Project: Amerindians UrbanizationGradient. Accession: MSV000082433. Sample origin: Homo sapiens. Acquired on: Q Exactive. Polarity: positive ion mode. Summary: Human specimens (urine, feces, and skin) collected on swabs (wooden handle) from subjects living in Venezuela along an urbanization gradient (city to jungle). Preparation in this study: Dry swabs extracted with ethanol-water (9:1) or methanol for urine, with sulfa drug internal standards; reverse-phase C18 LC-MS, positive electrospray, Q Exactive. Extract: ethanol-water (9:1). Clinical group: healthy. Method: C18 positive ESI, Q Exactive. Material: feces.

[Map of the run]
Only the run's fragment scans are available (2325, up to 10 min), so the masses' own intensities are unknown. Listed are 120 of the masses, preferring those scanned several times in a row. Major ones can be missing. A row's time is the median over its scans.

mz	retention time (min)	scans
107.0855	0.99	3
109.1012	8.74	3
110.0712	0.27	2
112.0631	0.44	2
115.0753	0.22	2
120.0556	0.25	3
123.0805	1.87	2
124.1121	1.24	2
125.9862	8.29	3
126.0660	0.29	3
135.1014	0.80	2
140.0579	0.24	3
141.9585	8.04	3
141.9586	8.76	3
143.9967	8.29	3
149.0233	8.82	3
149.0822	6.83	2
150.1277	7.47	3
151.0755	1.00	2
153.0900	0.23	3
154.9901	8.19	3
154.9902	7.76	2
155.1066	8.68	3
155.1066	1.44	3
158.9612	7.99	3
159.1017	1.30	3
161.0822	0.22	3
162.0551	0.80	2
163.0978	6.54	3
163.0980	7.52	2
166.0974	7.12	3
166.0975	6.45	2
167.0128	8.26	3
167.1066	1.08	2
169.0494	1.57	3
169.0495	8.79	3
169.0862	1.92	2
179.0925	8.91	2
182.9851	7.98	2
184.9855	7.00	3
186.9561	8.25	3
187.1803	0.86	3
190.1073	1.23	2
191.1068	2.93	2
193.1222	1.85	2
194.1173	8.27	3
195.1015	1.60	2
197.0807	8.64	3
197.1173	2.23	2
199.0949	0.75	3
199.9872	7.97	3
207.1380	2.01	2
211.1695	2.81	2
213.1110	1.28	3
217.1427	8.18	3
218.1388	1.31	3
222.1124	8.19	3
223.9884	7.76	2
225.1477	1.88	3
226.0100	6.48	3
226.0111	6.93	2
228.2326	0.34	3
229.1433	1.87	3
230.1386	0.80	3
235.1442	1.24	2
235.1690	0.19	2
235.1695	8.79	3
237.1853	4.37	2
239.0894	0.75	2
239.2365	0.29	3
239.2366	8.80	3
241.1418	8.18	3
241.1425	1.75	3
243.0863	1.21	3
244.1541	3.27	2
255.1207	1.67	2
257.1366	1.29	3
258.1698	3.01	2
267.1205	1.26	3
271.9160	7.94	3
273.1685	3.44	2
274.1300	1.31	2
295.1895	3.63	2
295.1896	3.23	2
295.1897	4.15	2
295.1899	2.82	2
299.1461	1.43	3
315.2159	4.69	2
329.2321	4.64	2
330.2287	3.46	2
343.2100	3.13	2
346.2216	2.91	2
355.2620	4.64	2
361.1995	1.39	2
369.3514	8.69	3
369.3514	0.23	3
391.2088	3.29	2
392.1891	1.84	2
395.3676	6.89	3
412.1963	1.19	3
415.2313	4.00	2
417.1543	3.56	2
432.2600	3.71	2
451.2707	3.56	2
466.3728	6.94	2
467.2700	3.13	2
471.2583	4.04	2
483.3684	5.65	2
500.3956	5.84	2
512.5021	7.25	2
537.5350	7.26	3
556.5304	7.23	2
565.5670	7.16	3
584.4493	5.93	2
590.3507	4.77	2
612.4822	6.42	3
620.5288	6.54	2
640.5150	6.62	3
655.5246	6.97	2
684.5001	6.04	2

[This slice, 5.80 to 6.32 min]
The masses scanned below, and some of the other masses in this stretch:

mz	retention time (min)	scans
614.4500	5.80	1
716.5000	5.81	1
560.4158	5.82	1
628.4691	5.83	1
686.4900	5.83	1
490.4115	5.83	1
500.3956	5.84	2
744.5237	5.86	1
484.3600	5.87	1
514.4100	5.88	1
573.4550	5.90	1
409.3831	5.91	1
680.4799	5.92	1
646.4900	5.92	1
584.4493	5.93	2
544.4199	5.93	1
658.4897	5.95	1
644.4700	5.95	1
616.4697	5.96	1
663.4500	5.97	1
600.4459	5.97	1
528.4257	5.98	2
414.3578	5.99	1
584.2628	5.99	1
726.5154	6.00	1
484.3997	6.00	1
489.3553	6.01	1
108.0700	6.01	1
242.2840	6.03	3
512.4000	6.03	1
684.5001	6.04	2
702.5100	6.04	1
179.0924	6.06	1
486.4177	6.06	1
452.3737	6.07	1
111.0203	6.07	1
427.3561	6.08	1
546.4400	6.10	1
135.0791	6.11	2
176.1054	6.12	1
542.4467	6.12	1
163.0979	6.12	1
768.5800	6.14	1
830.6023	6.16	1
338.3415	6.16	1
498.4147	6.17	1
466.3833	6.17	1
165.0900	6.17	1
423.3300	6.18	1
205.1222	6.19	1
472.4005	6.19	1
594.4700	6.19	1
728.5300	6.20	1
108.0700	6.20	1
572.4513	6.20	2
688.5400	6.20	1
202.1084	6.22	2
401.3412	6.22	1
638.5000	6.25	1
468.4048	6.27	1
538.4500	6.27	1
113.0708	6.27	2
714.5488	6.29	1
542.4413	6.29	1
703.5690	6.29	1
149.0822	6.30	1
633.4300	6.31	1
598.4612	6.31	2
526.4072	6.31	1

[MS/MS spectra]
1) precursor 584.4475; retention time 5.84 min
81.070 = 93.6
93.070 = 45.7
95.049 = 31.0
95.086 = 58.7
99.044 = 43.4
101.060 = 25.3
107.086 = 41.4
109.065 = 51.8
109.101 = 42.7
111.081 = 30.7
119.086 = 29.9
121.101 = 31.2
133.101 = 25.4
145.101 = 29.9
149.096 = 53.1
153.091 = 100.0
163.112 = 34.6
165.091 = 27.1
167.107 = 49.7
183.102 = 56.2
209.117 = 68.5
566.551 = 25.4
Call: The ion is C33H62NO7+. (p = 0.93).
Peaks: m/z 81.070 C6H9+; m/z 93.070 C7H9+; m/z 95.049 C6H7O+; m/z 95.086 C7H11+; m/z 99.044 C5H7O2+; m/z 101.060 C5H9O2+; m/z 107.086 C8H11+; m/z 109.065 C7H9O+; m/z 109.101 C8H13+; m/z 111.081 C7H11O+; m/z 119.086 C9H11+; m/z 145.101 C11H13+; m/z 153.091 C9H13O2+; m/z 163.112 C11H15O+; m/z 165.091 C10H13O2+; m/z 167.107 C10H15O2+; m/z 183.102 C10H15O3+; m/z 209.117 C12H17O3+

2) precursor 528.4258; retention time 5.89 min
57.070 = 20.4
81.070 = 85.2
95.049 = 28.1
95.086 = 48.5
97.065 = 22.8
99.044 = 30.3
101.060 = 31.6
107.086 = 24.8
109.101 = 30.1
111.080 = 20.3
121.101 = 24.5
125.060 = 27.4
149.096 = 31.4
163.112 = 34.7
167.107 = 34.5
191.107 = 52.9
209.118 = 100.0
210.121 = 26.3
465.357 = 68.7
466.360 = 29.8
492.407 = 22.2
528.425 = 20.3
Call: Ion formula probably C30H58NO6+. (p = 0.75).
Peaks: m/z 57.070 C4H9+; m/z 81.070 C6H9+; m/z 95.049 C6H7O+; m/z 95.086 C7H11+; m/z 97.065 C6H9O+; m/z 99.044 C5H7O2+; m/z 101.060 C5H9O2+; m/z 107.086 C8H11+; m/z 109.101 C8H13+; m/z 111.080 C7H11O+; m/z 125.060 C7H9O2+; m/z 163.112 C11H15O+; m/z 167.107 C10H15O2+; m/z 191.107 C12H15O2+; m/z 209.118 C12H17O3+; m/z 465.357 C28H49O5+; m/z 492.407 C30H54NO4+ (loss of 2 H2O); m/z 528.425 precursor

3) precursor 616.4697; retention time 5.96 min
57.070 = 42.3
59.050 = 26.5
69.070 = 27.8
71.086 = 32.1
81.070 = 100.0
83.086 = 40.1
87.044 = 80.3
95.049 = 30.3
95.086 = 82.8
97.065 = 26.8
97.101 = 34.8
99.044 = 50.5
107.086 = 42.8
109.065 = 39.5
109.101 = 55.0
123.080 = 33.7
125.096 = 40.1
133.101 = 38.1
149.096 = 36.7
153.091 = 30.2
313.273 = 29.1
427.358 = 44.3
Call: Formula candidates: C34H67NO6P+, score 0.69. Top candidate: [M+H]+ of C34H66NO6P. Assuming C34H67NO6P+: assigned ions: 313.273 C19H37O3+, 153.091 C9H13O2+, 109.101 C8H13+, 109.065 C7H9O+, 107.086 C8H11+, 99.044 C5H7O2+, 97.101 C7H13+, 97.065 C6H9O+, 95.086 C7H11+, 95.049 C6H7O+, 87.044 C4H7O2+, 83.086 C6H11+, 81.070 C6H9+, 71.086 C5H11+, 69.070 C5H9+, 59.050 C3H7O+, 57.070 C4H9+. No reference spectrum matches.

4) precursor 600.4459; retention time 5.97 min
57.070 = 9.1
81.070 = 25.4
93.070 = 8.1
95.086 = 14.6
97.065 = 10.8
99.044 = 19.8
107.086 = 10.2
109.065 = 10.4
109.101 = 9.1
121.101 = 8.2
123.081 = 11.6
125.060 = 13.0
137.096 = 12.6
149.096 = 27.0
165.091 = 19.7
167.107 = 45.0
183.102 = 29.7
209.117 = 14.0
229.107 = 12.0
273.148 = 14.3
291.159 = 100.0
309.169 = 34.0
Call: Ion C33H62NO8+, likely [M+NH4]+ of C33H58O8; structure open. (p = 0.97).
Peaks: m/z 57.070 C4H9+; m/z 81.070 C6H9+; m/z 93.070 C7H9+; m/z 95.086 C7H11+; m/z 97.065 C6H9O+; m/z 99.044 C5H7O2+; m/z 107.086 C8H11+; m/z 109.065 C7H9O+; m/z 109.101 C8H13+; m/z 125.060 C7H9O2+; m/z 137.096 C9H13O+; m/z 165.091 C10H13O2+; m/z 167.107 C10H15O2+; m/z 183.102 C10H15O3+; m/z 209.117 C12H17O3+; m/z 229.107 C11H17O5+; m/z 273.148 C17H21O3+; m/z 291.159 C17H23O4+; m/z 309.169 C17H25O5+

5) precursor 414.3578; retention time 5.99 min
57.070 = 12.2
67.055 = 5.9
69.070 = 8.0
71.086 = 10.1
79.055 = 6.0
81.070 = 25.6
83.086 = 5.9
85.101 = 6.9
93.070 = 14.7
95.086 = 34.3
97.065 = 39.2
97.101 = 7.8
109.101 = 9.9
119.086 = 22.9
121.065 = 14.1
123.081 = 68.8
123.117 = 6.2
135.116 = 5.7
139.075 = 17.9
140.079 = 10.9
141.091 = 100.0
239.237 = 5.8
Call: Ion C24H48NO4+, likely [M+NH4]+ of C24H44O4; structure open. (p = 0.96).
Peaks: m/z 57.070 C4H9+; m/z 67.055 C5H7+; m/z 69.070 C5H9+; m/z 71.086 C5H11+; m/z 79.055 C6H7+; m/z 81.070 C6H9+; m/z 83.086 C6H11+; m/z 85.101 C6H13+; m/z 93.070 C7H9+; m/z 95.086 C7H11+; m/z 97.065 C6H9O+; m/z 97.101 C7H13+; m/z 109.101 C8H13+; m/z 119.086 C9H11+; m/z 121.065 C8H9O+; m/z 123.117 C9H15+; m/z 135.116 C10H15+; m/z 139.075 C8H11O2+; m/z 141.091 C8H13O2+; m/z 239.237 C16H31O+

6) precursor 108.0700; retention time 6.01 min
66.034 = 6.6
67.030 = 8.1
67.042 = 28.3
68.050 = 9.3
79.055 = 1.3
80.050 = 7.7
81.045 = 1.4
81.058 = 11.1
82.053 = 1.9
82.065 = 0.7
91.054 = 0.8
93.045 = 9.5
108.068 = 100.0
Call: Small ions: 93.045 C5H5N2+, 80.050 C5H6N+, 68.050 C4H6N+, 67.030 C3H3N2+, 66.034 C4H4N+. Formula: undetermined. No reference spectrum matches.

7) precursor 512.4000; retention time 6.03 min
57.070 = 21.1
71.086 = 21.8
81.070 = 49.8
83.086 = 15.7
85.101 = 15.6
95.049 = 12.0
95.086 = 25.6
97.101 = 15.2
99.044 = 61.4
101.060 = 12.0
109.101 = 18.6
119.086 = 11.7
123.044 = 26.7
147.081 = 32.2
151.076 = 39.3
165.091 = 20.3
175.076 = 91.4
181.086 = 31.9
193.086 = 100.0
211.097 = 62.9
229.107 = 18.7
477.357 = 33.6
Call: Small ions: 119.086 C9H11+, 109.101 C8H13+, 101.060 C5H9O2+, 97.101 C7H13+, 95.086 C7H11+, 85.101 C6H13+, 83.086 C6H11+, 81.070 C6H9+, 71.086 C5H11+, 57.070 C4H9+. Formula: undetermined. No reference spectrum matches.

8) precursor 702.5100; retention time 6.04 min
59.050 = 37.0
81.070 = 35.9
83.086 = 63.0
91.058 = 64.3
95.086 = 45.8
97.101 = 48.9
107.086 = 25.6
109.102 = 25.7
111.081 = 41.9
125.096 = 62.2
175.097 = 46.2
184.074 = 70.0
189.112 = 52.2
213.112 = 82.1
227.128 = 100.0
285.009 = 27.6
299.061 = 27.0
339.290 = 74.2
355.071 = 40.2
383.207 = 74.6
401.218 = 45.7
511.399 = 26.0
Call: Lipid: PC 30:2 (C38H72NO8P, [M+H]+). Only the total of carbons and double bonds is known.
Peaks: m/z 59.050 C3H7O+; m/z 81.070 C6H9+; m/z 83.086 C6H11+; m/z 95.086 C7H11+; m/z 97.101 C7H13+; m/z 107.086 C8H11+; m/z 109.102 C8H13+; m/z 111.081 C7H11O+; m/z 175.097 C8H15O4+; m/z 184.074 C5H15NO4P+; m/z 189.112 C9H17O4+; m/z 213.112 C11H17O4+; m/z 227.128 C12H19O4+; m/z 339.290 C21H39O3+

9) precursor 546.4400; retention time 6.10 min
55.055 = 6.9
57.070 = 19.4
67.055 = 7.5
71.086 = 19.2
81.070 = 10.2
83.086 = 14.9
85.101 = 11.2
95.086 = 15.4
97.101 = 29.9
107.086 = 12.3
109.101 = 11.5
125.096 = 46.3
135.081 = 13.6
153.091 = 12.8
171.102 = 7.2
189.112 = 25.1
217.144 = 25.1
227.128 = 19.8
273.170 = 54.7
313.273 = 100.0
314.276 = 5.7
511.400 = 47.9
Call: Ion C30H60NO7+, likely [M+NH4]+ of C30H56O7; structure open. (p = 0.98). Class: Glycerolipids.
Possible structures for C30H56O7 [M+NH4]+ (probability): 6% CCCCCCCCCCCCCCCC(=O)OCC(CO)OC(=O)CCCCCCCC(=O)OCC (in silico); 6% CCCCCCCCCCCCCCCC(=O)OC(CO)COC(=O)CCCCCCCC(=O)OCC (in silico); 4% CCCCCCCCCCCCCCCC(=O)OCC(O)COC(=O)CCCCCCCC(=O)OCC (in silico); 84% none of these
Peaks: m/z 55.055 C4H7+; m/z 57.070 C4H9+; m/z 67.055 C5H7+; m/z 71.086 C5H11+; m/z 81.070 C6H9+; m/z 83.086 C6H11+; m/z 85.101 C6H13+; m/z 95.086 C7H11+; m/z 97.101 C7H13+; m/z 107.086 C8H11+; m/z 109.101 C8H13+; m/z 153.091 C9H13O2+; m/z 171.102 C9H15O3+; m/z 189.112 C9H17O4+; m/z 217.144 C11H21O4+; m/z 227.128 C12H19O4+; m/z 273.170 C14H25O5+; m/z 313.273 C19H37O3+; m/z 511.400 C30H55O6+ (loss of H2O + NH3)

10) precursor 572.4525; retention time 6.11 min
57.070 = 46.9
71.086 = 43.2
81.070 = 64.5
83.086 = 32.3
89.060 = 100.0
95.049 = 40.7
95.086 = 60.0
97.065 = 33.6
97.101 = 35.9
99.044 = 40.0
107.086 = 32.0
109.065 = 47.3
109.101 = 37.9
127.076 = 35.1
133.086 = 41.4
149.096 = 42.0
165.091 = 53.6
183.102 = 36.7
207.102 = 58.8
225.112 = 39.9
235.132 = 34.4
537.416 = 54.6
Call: Ion C32H62NO7+, likely [M+NH4]+ of C32H58O7; structure open. (p = 0.92). Class: Glycerolipids. A better scan would help confirm this.
Peaks: m/z 57.070 C4H9+; m/z 71.086 C5H11+; m/z 81.070 C6H9+; m/z 83.086 C6H11+; m/z 95.049 C6H7O+; m/z 95.086 C7H11+; m/z 97.065 C6H9O+; m/z 97.101 C7H13+; m/z 99.044 C5H7O2+; m/z 107.086 C8H11+; m/z 109.065 C7H9O+; m/z 109.101 C8H13+; m/z 127.076 C7H11O2+; m/z 165.091 C10H13O2+; m/z 183.102 C10H15O3+; m/z 207.102 C12H15O3+; m/z 225.112 C12H17O4+; m/z 235.132 C14H19O3+; m/z 537.416 C32H57O6+ (loss of H2O + NH3)

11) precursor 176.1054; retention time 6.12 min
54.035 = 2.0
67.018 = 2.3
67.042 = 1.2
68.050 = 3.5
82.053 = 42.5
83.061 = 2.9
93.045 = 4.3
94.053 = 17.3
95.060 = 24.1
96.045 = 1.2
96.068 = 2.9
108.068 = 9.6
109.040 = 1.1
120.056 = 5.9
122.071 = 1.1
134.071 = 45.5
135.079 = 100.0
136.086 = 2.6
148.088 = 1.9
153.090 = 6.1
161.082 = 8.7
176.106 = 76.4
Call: Small ions: 134.071 C7H8N3+. Formula: undetermined. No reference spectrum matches.

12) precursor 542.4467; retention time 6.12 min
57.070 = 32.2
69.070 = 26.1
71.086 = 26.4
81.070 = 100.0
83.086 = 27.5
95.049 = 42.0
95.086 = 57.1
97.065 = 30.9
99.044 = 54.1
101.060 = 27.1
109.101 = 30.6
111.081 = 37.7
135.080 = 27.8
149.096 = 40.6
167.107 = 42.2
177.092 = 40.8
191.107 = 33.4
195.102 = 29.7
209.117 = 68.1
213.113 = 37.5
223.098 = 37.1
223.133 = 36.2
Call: Small ions: 109.101 C8H13+, 101.060 C5H9O2+, 99.044 C5H7O2+, 97.065 C6H9O+, 95.086 C7H11+, 95.049 C6H7O+, 83.086 C6H11+, 81.070 C6H9+, 71.086 C5H11+, 69.070 C5H9+, 57.070 C4H9+. Formula: undetermined. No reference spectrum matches.

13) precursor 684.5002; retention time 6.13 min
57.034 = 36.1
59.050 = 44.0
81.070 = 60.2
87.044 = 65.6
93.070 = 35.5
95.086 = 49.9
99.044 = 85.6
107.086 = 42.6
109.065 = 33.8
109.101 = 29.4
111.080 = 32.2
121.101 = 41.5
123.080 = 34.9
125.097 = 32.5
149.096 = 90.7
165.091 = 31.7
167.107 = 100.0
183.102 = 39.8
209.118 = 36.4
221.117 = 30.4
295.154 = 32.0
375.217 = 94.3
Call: Ion formula probably C38H70NO9+. This ion alone may not settle the call. (p = 0.66).
Peaks: m/z 57.034 C3H5O+; m/z 59.050 C3H7O+; m/z 81.070 C6H9+; m/z 87.044 C4H7O2+; m/z 93.070 C7H9+; m/z 95.086 C7H11+; m/z 99.044 C5H7O2+; m/z 107.086 C8H11+; m/z 109.065 C7H9O+; m/z 109.101 C8H13+; m/z 111.080 C7H11O+; m/z 165.091 C10H13O2+; m/z 167.107 C10H15O2+; m/z 183.102 C10H15O3+; m/z 209.118 C12H17O3+; m/z 221.117 C13H17O3+; m/z 295.154 C16H23O5+; m/z 375.217 C22H31O5+

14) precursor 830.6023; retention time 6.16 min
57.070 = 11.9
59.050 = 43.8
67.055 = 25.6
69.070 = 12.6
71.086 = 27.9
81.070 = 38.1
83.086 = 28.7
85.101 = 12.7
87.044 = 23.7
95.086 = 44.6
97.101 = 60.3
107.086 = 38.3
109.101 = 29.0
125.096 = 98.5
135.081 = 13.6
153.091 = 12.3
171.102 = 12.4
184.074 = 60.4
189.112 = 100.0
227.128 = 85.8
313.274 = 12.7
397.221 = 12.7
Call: Precursor ion composition C49H85NO7P+; no structure assigned.
Peaks: m/z 57.070 C4H9+; m/z 59.050 C3H7O+; m/z 67.055 C5H7+; m/z 69.070 C5H9+; m/z 71.086 C5H11+; m/z 81.070 C6H9+; m/z 83.086 C6H11+; m/z 85.101 C6H13+; m/z 87.044 C4H7O2+; m/z 95.086 C7H11+; m/z 97.101 C7H13+; m/z 107.086 C8H11+; m/z 109.101 C8H13+; m/z 153.091 C9H13O2+; m/z 171.102 C9H15O3+; m/z 184.074 C5H15NO4P+; m/z 189.112 C9H17O4+; m/z 227.128 C12H19O4+; m/z 313.274 C19H37O3+

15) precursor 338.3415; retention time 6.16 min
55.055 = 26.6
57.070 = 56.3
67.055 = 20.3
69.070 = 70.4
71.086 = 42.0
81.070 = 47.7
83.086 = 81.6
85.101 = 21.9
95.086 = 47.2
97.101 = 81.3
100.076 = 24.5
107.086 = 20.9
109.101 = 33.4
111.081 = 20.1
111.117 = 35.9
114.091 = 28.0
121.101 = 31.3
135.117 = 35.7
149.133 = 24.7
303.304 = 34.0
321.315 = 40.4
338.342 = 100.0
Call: Ion C22H44NO+, likely [M+H]+ of C22H43NO; structure open. (p = 0.95). Class: Fatty Acyls.
Peaks: m/z 55.055 C4H7+; m/z 57.070 C4H9+; m/z 67.055 C5H7+; m/z 69.070 C5H9+; m/z 71.086 C5H11+; m/z 81.070 C6H9+; m/z 83.086 C6H11+; m/z 85.101 C6H13+; m/z 95.086 C7H11+; m/z 97.101 C7H13+; m/z 100.076 C5H10NO+; m/z 107.086 C8H11+; m/z 109.101 C8H13+; m/z 111.081 C7H11O+; m/z 111.117 C8H15+; m/z 114.091 C6H12NO+; m/z 135.117 C10H15+; m/z 149.133 C11H17+; m/z 303.304 C22H39+ (loss of H2O + NH3); m/z 321.315 C22H41O+ (loss of NH3); m/z 338.342 precursor

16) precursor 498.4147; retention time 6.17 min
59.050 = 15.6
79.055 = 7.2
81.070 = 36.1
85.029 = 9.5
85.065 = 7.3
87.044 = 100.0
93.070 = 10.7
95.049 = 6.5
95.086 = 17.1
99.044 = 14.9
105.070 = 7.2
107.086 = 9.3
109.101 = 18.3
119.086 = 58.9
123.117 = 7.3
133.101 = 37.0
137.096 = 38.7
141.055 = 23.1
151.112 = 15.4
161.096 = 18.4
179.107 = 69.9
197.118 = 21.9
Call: Ion formula probably C29H56NO5+. (p = 0.56).
Peaks: m/z 59.050 C3H7O+; m/z 79.055 C6H7+; m/z 81.070 C6H9+; m/z 85.029 C4H5O2+; m/z 85.065 C5H9O+; m/z 87.044 C4H7O2+; m/z 93.070 C7H9+; m/z 95.049 C6H7O+; m/z 95.086 C7H11+; m/z 99.044 C5H7O2+; m/z 105.070 C8H9+; m/z 107.086 C8H11+; m/z 109.101 C8H13+; m/z 119.086 C9H11+; m/z 123.117 C9H15+; m/z 137.096 C9H13O+; m/z 141.055 C7H9O3+; m/z 151.112 C10H15O+; m/z 161.096 C11H13O+; m/z 179.107 C11H15O2+; m/z 197.118 C11H17O3+

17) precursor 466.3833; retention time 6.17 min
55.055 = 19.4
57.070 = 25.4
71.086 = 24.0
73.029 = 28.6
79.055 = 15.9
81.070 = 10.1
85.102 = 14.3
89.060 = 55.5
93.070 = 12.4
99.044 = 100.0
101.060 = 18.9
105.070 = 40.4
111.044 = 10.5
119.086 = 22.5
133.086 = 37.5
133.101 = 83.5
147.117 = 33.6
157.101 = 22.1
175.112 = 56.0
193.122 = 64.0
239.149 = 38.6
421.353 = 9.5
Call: Small ions: 157.101 C12H13+, 147.117 C11H15+, 119.086 C9H11+, 111.044 C6H7O2+, 105.070 C8H9+, 101.060 C5H9O2+, 99.044 C5H7O2+, 93.070 C7H9+, 89.060 C4H9O2+, 85.102 C6H13+, 81.070 C6H9+, 79.055 C6H7+, 73.029 C3H5O2+, 71.086 C5H11+, 57.070 C4H9+, 55.055 C4H7+. Formula: undetermined. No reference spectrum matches.

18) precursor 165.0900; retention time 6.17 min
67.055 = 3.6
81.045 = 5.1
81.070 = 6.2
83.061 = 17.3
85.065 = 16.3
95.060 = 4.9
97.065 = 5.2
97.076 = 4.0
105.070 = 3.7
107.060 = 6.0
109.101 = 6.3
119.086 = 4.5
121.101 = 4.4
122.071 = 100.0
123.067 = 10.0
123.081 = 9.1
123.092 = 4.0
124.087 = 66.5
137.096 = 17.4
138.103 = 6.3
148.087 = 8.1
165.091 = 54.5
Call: The ion is C10H13O2+.

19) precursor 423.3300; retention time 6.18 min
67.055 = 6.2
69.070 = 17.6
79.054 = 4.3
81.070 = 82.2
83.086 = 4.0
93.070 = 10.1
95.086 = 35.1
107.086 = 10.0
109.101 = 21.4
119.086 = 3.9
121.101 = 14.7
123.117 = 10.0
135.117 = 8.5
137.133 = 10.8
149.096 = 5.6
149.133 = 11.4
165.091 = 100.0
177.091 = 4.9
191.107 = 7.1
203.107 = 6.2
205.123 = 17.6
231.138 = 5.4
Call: Small ions: 149.133 C11H17+, 137.133 C10H17+, 135.117 C10H15+, 123.117 C9H15+, 109.101 C8H13+, 107.086 C8H11+, 95.086 C7H11+, 93.070 C7H9+, 81.070 C6H9+, 69.070 C5H9+, 67.055 C5H7+. Formula candidates: C22H47O7+, score 0.45. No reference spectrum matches.

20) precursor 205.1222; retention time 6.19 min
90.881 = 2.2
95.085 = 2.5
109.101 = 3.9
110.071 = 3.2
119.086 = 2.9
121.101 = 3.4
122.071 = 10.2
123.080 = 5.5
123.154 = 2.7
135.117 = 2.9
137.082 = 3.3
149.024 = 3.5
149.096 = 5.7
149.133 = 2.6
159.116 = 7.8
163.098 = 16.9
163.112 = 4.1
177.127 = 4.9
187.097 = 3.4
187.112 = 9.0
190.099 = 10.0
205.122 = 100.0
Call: The ion is C13H17O2+. (p = 0.98).
Possible structures for C13H16O2 [M+H]+ (probability): 7% 4-(3-oxo-1-butynyl)-3,5,5-trimethylcyclohex-2-en-1-one, CC(=O)C#CC1C(C)=CC(=O)CC1(C)C; 6% CC(=O)C=C=C1C(C)=CC(=O)CC1(C)C; 3% 9-ethyl-2-methyltricyclo[5.2.1.02,6]dec-8-ene-3,5-dione, CCC1=CC2CC1C1(C)C(=O)CC(=O)C21; 84% none of these
Peaks: m/z 95.085 C7H11+; m/z 109.101 C8H13+ (loss of C5H4O2); m/z 119.086 C9H11+ (loss of C4H6O2); m/z 135.117 C10H15+ (loss of C3H2O2); m/z 149.133 C11H17+ (loss of C2O2); m/z 159.116 C12H15+ (loss of CH2O2); m/z 163.112 C11H15O+ (loss of C2H2O); m/z 177.127 C12H17O+ (loss of CO); m/z 187.112 C13H15O+ (loss of H2O); m/z 190.099 C12H14O2+•; m/z 205.122 precursor

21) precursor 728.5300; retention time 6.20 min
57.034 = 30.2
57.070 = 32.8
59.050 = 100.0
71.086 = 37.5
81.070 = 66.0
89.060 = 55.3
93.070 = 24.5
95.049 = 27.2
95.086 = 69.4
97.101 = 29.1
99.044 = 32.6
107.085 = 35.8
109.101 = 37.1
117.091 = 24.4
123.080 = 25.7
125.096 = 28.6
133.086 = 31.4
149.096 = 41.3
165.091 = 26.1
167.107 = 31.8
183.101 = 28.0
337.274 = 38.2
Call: Formula candidates: C40H74NO10+, score 0.73. Assuming C40H74NO10+: assigned product ions: 337.274 C21H37O3+, 183.101 C10H15O3+, 167.107 C10H15O2+, 165.091 C10H13O2+, 117.091 C6H13O2+, 109.101 C8H13+, 107.085 C8H11+, 99.044 C5H7O2+, 97.101 C7H13+, 95.086 C7H11+, 95.049 C6H7O+, 93.070 C7H9+, 81.070 C6H9+, 71.086 C5H11+, 59.050 C3H7O+, 57.070 C4H9+, 57.034 C3H5O+. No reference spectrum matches.

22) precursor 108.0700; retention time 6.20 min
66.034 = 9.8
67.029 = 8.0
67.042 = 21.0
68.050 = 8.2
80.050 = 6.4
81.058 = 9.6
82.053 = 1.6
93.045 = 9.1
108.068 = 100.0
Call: Small ions: 93.045 C5H5N2+, 80.050 C5H6N+, 68.050 C4H6N+, 67.029 C3H3N2+, 66.034 C4H4N+. Formula: undetermined. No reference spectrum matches.

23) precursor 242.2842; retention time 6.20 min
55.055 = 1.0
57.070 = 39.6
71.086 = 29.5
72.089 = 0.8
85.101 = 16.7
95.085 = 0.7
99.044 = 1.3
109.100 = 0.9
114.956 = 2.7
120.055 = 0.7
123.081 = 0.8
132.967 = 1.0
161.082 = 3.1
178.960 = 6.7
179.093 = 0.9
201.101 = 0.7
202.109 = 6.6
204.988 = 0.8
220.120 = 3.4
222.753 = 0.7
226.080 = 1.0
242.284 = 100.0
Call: The ion is C16H36N+. (p = 0.98). Class: Organonitrogen compounds. A better scan would help confirm this.
Peaks: m/z 57.070 C4H9+; m/z 71.086 C5H11+; m/z 85.101 C6H13+; m/z 242.284 precursor

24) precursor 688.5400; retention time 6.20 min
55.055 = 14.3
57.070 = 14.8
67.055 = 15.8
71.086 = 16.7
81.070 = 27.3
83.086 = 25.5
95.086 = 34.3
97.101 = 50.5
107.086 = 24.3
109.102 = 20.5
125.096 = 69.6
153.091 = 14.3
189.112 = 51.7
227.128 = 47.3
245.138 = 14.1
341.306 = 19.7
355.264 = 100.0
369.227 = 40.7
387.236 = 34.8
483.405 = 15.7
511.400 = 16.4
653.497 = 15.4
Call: Ion formula probably C38H74NO9+.
Peaks: m/z 55.055 C4H7+; m/z 57.070 C4H9+; m/z 67.055 C5H7+; m/z 71.086 C5H11+; m/z 81.070 C6H9+; m/z 83.086 C6H11+; m/z 95.086 C7H11+; m/z 97.101 C7H13+; m/z 107.086 C8H11+; m/z 109.102 C8H13+; m/z 153.091 C9H13O2+; m/z 189.112 C9H17O4+; m/z 227.128 C12H19O4+; m/z 245.138 C12H21O5+; m/z 341.306 C21H41O3+; m/z 355.264 C24H35O2+; m/z 369.227 C20H33O6+; m/z 387.236 C20H35O7+; m/z 483.405 C29H55O5+; m/z 511.400 C30H55O6+; m/z 653.497 C38H69O8+ (loss of H2O + NH3)

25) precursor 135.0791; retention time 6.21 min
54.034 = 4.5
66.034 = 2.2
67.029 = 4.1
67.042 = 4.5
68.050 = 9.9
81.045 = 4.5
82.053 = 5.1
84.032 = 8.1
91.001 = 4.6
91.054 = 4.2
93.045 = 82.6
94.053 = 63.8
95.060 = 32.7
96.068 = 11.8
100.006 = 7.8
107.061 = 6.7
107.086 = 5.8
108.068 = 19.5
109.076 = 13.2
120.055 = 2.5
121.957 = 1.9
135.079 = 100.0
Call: Neutral losses: HCN to 108.068. Small ions: 107.086 C8H11+, 107.061 C6H7N2+, 95.060 C5H7N2+, 93.045 C5H5N2+, 91.054 C7H7+, 81.045 C4H5N2+, 68.050 C4H6N+. Formula: undetermined. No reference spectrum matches.

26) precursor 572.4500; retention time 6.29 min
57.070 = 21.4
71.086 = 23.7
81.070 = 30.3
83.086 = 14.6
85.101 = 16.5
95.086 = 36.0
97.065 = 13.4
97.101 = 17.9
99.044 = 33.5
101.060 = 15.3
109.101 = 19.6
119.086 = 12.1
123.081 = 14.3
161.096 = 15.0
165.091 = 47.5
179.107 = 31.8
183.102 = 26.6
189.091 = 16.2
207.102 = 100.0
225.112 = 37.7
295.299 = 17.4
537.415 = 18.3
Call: Ion formula probably C32H62NO7+. (p = 0.78).
Peaks: m/z 57.070 C4H9+; m/z 71.086 C5H11+; m/z 81.070 C6H9+; m/z 83.086 C6H11+; m/z 85.101 C6H13+; m/z 95.086 C7H11+; m/z 97.065 C6H9O+; m/z 97.101 C7H13+; m/z 99.044 C5H7O2+; m/z 101.060 C5H9O2+; m/z 109.101 C8H13+; m/z 119.086 C9H11+; m/z 161.096 C11H13O+; m/z 165.091 C10H13O2+; m/z 179.107 C11H15O2+; m/z 183.102 C10H15O3+; m/z 189.091 C12H13O2+; m/z 207.102 C12H15O3+; m/z 225.112 C12H17O4+; m/z 295.299 C20H39O+; m/z 537.415 C32H57O6+ (loss of H2O + NH3)

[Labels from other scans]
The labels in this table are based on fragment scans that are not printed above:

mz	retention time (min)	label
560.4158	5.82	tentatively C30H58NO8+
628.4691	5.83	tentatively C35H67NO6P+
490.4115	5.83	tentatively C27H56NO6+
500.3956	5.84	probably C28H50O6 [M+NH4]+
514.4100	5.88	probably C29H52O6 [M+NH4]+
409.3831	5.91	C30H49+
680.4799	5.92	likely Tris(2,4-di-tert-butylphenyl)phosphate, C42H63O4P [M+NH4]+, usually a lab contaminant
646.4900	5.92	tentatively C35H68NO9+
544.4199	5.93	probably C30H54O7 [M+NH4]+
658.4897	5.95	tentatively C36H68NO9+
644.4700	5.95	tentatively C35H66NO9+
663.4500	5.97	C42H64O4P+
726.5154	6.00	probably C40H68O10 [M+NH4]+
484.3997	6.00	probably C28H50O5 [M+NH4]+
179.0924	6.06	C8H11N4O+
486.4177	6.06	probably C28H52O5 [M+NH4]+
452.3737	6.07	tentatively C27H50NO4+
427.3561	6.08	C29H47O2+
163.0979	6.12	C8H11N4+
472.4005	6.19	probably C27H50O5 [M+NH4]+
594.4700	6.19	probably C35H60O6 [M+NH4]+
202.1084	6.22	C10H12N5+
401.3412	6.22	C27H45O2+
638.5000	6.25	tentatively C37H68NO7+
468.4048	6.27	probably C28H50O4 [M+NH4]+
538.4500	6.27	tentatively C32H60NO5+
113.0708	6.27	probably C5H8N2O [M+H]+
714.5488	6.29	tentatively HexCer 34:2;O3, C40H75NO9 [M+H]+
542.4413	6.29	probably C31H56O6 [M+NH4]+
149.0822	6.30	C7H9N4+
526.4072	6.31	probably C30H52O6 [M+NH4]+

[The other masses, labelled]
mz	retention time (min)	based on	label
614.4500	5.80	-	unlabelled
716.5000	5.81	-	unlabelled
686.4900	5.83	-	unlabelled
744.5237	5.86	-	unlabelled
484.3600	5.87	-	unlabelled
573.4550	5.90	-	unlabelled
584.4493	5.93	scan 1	C33H62NO7+
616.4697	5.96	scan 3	unlabelled
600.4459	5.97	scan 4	probably C33H58O8 [M+NH4]+
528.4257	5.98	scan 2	tentatively C30H58NO6+
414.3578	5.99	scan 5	probably C24H44O4 [M+NH4]+
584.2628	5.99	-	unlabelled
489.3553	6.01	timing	probably [M+Na]+ of the molecule that gives 484.3997 (C28H50O5)
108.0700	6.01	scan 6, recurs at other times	unlabelled (perhaps background, or a peak's tail)
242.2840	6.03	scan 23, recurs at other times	probably C16H36N+ (perhaps background, or a peak's tail)
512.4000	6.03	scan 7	unlabelled
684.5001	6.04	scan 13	tentatively C38H70NO9+
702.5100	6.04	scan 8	PC 30:2, C38H72NO8P [M+H]+
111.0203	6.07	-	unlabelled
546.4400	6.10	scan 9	probably C30H56O7 [M+NH4]+
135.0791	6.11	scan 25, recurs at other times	unlabelled (perhaps background, or a peak's tail)
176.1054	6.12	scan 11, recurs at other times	unlabelled (perhaps background, or a peak's tail)
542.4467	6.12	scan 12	unlabelled
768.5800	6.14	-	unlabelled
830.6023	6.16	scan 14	C49H85NO7P+
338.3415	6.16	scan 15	probably C22H43NO [M+H]+
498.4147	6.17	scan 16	tentatively C29H56NO5+
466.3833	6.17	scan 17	unlabelled
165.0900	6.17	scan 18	probably C10H13O2+
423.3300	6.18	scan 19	unlabelled
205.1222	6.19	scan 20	C13H17O2+
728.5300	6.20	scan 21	unlabelled
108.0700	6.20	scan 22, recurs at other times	unlabelled (perhaps background, or a peak's tail)
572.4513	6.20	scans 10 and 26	probably C32H58O7 [M+NH4]+
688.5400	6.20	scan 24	tentatively C38H74NO9+
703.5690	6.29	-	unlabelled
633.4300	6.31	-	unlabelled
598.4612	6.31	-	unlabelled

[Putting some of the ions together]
- At 6.00 min, 2 masses probably come from one molecule, C28H50O5: 484.3997 [M+NH4]+ and 489.3553 [M+Na]+.